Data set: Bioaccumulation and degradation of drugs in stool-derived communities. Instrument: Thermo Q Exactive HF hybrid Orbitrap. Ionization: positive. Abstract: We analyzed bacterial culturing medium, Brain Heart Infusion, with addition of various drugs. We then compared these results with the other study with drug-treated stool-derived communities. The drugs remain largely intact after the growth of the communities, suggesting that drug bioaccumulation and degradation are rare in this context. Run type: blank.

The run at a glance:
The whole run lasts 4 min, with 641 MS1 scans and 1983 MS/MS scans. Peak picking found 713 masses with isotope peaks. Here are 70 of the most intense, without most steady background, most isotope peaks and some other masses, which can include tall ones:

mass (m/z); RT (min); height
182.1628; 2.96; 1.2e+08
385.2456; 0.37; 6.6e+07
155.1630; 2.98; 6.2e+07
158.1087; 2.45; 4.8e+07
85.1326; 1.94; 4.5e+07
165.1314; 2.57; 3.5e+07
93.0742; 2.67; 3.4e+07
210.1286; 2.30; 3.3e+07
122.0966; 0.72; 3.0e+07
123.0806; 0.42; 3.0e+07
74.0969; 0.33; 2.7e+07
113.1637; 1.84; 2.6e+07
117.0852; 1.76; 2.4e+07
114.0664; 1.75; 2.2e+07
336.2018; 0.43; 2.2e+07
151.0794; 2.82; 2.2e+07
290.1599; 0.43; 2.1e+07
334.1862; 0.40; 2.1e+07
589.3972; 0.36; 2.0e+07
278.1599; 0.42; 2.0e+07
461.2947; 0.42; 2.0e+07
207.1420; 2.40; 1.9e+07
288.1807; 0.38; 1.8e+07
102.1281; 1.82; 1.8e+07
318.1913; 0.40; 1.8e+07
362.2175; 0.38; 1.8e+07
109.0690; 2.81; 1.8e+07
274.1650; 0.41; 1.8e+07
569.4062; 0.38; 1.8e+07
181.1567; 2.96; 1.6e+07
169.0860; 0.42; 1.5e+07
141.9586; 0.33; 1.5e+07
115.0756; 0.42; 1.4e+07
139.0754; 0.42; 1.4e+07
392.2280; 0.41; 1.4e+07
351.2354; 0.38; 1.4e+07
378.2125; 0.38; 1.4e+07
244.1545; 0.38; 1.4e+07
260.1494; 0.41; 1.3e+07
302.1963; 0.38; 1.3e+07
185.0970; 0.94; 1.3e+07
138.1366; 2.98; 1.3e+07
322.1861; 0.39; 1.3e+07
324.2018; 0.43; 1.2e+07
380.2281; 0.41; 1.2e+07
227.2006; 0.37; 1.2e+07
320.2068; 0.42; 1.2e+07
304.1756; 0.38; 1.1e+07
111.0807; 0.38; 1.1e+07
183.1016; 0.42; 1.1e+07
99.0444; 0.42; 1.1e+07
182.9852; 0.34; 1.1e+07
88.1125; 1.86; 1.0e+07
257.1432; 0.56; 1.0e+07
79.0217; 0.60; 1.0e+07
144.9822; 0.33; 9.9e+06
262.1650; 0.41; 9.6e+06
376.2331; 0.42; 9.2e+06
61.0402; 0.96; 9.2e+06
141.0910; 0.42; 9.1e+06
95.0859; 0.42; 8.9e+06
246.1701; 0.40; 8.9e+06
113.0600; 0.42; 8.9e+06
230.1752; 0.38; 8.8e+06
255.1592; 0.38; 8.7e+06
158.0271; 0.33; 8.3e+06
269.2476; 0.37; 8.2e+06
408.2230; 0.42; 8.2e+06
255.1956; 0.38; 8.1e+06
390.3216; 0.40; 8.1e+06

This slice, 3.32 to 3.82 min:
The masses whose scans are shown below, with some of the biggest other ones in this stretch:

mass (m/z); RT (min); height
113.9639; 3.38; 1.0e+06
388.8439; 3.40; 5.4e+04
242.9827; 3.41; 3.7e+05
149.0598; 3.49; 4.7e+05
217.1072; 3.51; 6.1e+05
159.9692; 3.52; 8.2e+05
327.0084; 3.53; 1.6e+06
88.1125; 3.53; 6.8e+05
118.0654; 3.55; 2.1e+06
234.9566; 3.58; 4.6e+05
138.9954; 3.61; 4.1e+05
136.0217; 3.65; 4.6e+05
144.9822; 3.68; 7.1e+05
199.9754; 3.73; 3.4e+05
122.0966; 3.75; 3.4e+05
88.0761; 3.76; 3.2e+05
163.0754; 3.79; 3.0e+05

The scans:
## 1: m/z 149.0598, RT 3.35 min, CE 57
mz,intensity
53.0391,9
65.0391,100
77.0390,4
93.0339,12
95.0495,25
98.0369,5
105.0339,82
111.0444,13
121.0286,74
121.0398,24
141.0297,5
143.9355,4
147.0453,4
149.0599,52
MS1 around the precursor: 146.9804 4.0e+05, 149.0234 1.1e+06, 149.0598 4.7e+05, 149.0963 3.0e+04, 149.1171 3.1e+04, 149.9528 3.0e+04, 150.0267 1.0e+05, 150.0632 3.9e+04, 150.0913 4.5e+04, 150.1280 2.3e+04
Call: Ion formula C9H9O2+; adduct and structure open.
Possible structures for C9H10O3 [M+H-H2O]+ (probability):
0.36 Ethyl salicylate, CCOC(=O)c1ccccc1O
0.03 2-Ethoxybenzoic acid, CCOc1ccccc1C(=O)O
0.61 other
Annotated peaks:
149.0599 C9H9O2+ precursor
121.0286 C7H5O2+ (loss of C2H4)
111.0444 C6H7O2+ (loss of C3H2)
105.0339 C7H5O+ (loss of C2H4O)
95.0495 C6H7O+ (loss of C3H2O)
93.0339 C6H5O+ (loss of C3H4O)
77.0390 C6H5+ (loss of C3H4O2)
65.0391 C5H5+ (loss of C4H4O2)
53.0391 C4H5+ (loss of C5H4O2)

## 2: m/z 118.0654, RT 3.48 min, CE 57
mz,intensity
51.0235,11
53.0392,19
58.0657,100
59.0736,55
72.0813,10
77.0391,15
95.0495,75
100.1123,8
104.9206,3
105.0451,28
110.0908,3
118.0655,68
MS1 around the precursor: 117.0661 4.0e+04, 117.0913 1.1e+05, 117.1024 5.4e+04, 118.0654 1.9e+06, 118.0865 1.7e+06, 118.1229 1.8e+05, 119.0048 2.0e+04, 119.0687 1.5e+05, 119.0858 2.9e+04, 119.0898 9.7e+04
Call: Ion formula C8H8N+; adduct and structure open. The spectrum may be mixed.

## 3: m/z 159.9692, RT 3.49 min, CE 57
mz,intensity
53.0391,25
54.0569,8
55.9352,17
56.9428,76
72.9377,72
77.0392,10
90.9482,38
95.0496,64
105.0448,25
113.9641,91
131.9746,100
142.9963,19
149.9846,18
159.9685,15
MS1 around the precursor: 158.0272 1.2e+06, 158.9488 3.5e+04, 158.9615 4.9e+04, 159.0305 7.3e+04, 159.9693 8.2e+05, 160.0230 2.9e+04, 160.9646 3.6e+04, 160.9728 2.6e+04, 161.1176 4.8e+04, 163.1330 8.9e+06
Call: Likely iron adduct ion: FeC3H6NO3+.

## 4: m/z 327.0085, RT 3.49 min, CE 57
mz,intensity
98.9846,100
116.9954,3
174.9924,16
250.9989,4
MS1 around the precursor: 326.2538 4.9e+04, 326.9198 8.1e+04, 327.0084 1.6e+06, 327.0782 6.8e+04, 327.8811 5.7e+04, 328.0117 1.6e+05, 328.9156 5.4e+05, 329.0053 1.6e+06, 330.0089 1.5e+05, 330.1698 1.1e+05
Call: Ion formula probably C9H19Cl3O4P+.
Possible structures for C9H18Cl3O4P [M+H]+ (probability):
0.39 Tris(2-chloropropyl) phosphate, CC(Cl)COP(=O)(OCC(C)Cl)OCC(C)Cl
0.17 Tris(1-chloro-2-propyl)phosphate, CC(CCl)OP(=O)(OC(C)CCl)OC(C)CCl
0.06 bis(1-chloropropan-2-yl) 2-chloropropyl phosphate, CC(Cl)COP(=O)(OC(C)CCl)OC(C)CCl
0.04 1-chloropropan-2-yl bis(2-chloropropyl) phosphate, CC(Cl)COP(=O)(OCC(C)Cl)OC(C)CCl
0.04 Tris(3-chloropropyl) phosphate, O=P(OCCCCl)(OCCCCl)OCCCCl
0.30 other

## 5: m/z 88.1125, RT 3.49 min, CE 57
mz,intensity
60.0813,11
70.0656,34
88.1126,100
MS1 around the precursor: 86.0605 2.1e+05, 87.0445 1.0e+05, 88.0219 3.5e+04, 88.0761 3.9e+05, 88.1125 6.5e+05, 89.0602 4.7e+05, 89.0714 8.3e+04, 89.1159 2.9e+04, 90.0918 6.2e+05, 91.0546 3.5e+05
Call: C5H14N+; most likely C5H13N as [M+H]+. No structure assigned.

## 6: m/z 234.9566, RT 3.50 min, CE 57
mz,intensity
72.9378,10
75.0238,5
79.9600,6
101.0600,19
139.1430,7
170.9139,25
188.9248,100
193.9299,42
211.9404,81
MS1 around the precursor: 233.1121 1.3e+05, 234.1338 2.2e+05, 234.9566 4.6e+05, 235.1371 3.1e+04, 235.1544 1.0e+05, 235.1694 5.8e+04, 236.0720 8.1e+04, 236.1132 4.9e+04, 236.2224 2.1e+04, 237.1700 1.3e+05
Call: Likely inorganic or metal-containing ion.

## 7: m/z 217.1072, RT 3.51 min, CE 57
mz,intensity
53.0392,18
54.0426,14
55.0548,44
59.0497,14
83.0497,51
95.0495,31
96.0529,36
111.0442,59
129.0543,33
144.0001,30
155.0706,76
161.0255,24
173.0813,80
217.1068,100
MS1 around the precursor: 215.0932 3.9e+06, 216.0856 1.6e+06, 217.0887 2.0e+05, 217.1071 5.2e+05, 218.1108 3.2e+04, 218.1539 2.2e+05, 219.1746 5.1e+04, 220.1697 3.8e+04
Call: Ion formula probably C10H17O5+.
Possible structures (probability):
0.08 Lactone G (AA-DEG), O=C1CCCCC(=O)OCCOCCO1 as [M+H]+
0.05 6-ethoxy-5,6-dihydropenillic acid, CCOCC(C)C1(O)OC(=O)C=C1OC as [M+H]+
0.03 bis(2-hydroxyethyl) hexanedioate, O=C(CCCCC(=O)OCCO)OCCO as [M+H-H2O]+
0.84 other
Annotated peaks:
217.1068 C10H17O5+ precursor
173.0813 C8H13O4+ (loss of C2H4O)
155.0706 C8H11O3+ (loss of C2H6O2)
129.0543 C6H9O3+ (loss of C4H8O2)
111.0442 C6H7O2+
95.0495 C6H7O+
83.0497 C5H7O+
59.0497 C3H7O+
55.0548 C4H7+
53.0392 C4H5+

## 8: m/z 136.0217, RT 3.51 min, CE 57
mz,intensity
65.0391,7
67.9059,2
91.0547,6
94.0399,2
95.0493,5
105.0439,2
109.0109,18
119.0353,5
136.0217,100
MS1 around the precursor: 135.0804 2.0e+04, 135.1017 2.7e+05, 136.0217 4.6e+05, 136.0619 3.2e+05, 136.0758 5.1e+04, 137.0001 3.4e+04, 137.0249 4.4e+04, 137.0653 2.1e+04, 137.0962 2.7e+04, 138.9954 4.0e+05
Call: Ion formula C7H6NS+; adduct and structure open.
Annotated peaks:
136.0217 C7H6NS+ precursor
109.0109 C6H5S+ (loss of HCN)
65.0391 C5H5+ (loss of C2HNS)

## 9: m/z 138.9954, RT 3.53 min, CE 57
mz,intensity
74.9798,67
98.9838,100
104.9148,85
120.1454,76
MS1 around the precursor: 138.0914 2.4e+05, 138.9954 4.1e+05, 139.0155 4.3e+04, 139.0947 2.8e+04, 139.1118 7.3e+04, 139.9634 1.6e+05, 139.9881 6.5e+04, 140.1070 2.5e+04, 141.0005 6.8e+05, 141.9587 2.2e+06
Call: Likely inorganic or metal-containing ion.

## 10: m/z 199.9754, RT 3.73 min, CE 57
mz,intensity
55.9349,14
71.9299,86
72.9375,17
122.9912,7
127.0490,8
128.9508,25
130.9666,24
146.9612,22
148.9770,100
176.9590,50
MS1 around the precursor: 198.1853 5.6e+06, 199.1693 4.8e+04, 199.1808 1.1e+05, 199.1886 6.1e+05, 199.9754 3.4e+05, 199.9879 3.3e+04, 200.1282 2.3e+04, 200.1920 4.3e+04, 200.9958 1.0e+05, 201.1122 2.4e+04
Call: Likely inorganic or metal-containing ion.

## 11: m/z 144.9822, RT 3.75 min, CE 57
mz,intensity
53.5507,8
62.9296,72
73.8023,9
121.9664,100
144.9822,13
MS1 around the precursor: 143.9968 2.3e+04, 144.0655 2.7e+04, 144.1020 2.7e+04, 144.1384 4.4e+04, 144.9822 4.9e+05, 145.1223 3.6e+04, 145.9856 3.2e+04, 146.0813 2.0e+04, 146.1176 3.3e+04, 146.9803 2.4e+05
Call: Likely inorganic or metal-containing ion.

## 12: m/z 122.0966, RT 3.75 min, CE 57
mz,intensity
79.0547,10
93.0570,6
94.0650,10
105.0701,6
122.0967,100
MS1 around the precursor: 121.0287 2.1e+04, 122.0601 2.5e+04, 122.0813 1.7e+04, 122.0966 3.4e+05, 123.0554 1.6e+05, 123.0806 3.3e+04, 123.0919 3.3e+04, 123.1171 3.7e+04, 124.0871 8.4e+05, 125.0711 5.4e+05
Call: [M+H]+ of C8H11N; a weak lead is 2-Ethylaniline, CCc1ccccc1N or something close to it.
Possible structures for C8H11N [M+H]+ (probability):
0.48 2-Ethylaniline, CCc1ccccc1N
0.07 4-ethylaniline, CCc1ccc(N)cc1
0.07 N-ethylaniline, CCNc1ccccc1
0.38 other
Annotated peaks:
122.0967 C8H12N+ precursor
105.0701 C8H9+ (loss of NH3)
94.0650 C6H8N+ (loss of C2H4)
93.0570 C6H7N+•
79.0547 C6H7+ (loss of C2H5N)

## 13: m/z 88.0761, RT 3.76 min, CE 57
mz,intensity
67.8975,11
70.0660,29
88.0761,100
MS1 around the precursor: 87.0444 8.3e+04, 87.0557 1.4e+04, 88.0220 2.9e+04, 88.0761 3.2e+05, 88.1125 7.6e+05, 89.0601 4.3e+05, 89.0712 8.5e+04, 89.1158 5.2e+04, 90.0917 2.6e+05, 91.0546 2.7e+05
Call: C4H10NO+; most likely C4H9NO as [M+H]+. No structure assigned. This scan alone may not settle the call. The spectrum may be mixed.
Possible structures for C4H9NO [M+H]+ (probability):
0.25 Morpholine, C1COCCN1
0.07 2-(1-Aziridinyl)ethanol, OCCN1CC1
0.04 Isobutyramide, CC(C)C(N)=O
0.64 other
Annotated peaks:
88.0761 C4H10NO+ precursor
70.0660 C4H8N+ (loss of H2O)

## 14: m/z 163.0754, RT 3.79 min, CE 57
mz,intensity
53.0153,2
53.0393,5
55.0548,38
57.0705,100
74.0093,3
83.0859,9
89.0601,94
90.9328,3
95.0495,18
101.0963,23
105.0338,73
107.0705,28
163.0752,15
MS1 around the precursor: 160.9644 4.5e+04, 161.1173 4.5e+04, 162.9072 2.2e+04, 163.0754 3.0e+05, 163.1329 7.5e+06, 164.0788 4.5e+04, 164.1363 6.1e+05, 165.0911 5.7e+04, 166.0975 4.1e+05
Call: Ion formula C10H11O2+; adduct and structure open. May be an in-source fragment. The spectrum may be mixed.

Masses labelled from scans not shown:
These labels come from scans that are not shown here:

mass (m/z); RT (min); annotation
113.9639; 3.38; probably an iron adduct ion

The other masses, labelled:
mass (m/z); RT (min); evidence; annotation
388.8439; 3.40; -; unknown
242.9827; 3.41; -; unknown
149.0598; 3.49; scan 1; C9H9O2+
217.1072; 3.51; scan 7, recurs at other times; tentatively C10H17O5+ (perhaps background, or a peak's tail)
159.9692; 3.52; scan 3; probably an iron adduct ion
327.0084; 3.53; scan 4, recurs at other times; tentatively C9H19Cl3O4P+ (perhaps background, or a peak's tail)
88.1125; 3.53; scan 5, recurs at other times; probably C5H13N [M+H]+ (perhaps background, or a peak's tail)
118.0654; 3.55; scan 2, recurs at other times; probably C8H8N+ (the spectrum may be mixed) (perhaps background, or a peak's tail)
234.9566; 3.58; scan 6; probably an inorganic or metal-containing ion
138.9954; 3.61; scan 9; probably an inorganic or metal-containing ion
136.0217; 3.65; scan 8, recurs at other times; C7H6NS+ (perhaps background, or a peak's tail)
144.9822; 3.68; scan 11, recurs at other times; probably an inorganic or metal-containing ion (perhaps background, or a peak's tail)
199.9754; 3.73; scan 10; probably an inorganic or metal-containing ion
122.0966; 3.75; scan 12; tentatively 2-Ethylaniline or an isomer, C8H11N [M+H]+
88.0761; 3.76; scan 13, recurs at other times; probably C4H9NO [M+H]+ (the spectrum may be mixed) (perhaps background, or a peak's tail)
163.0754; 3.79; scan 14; probably C10H11O2+ (the spectrum may be mixed)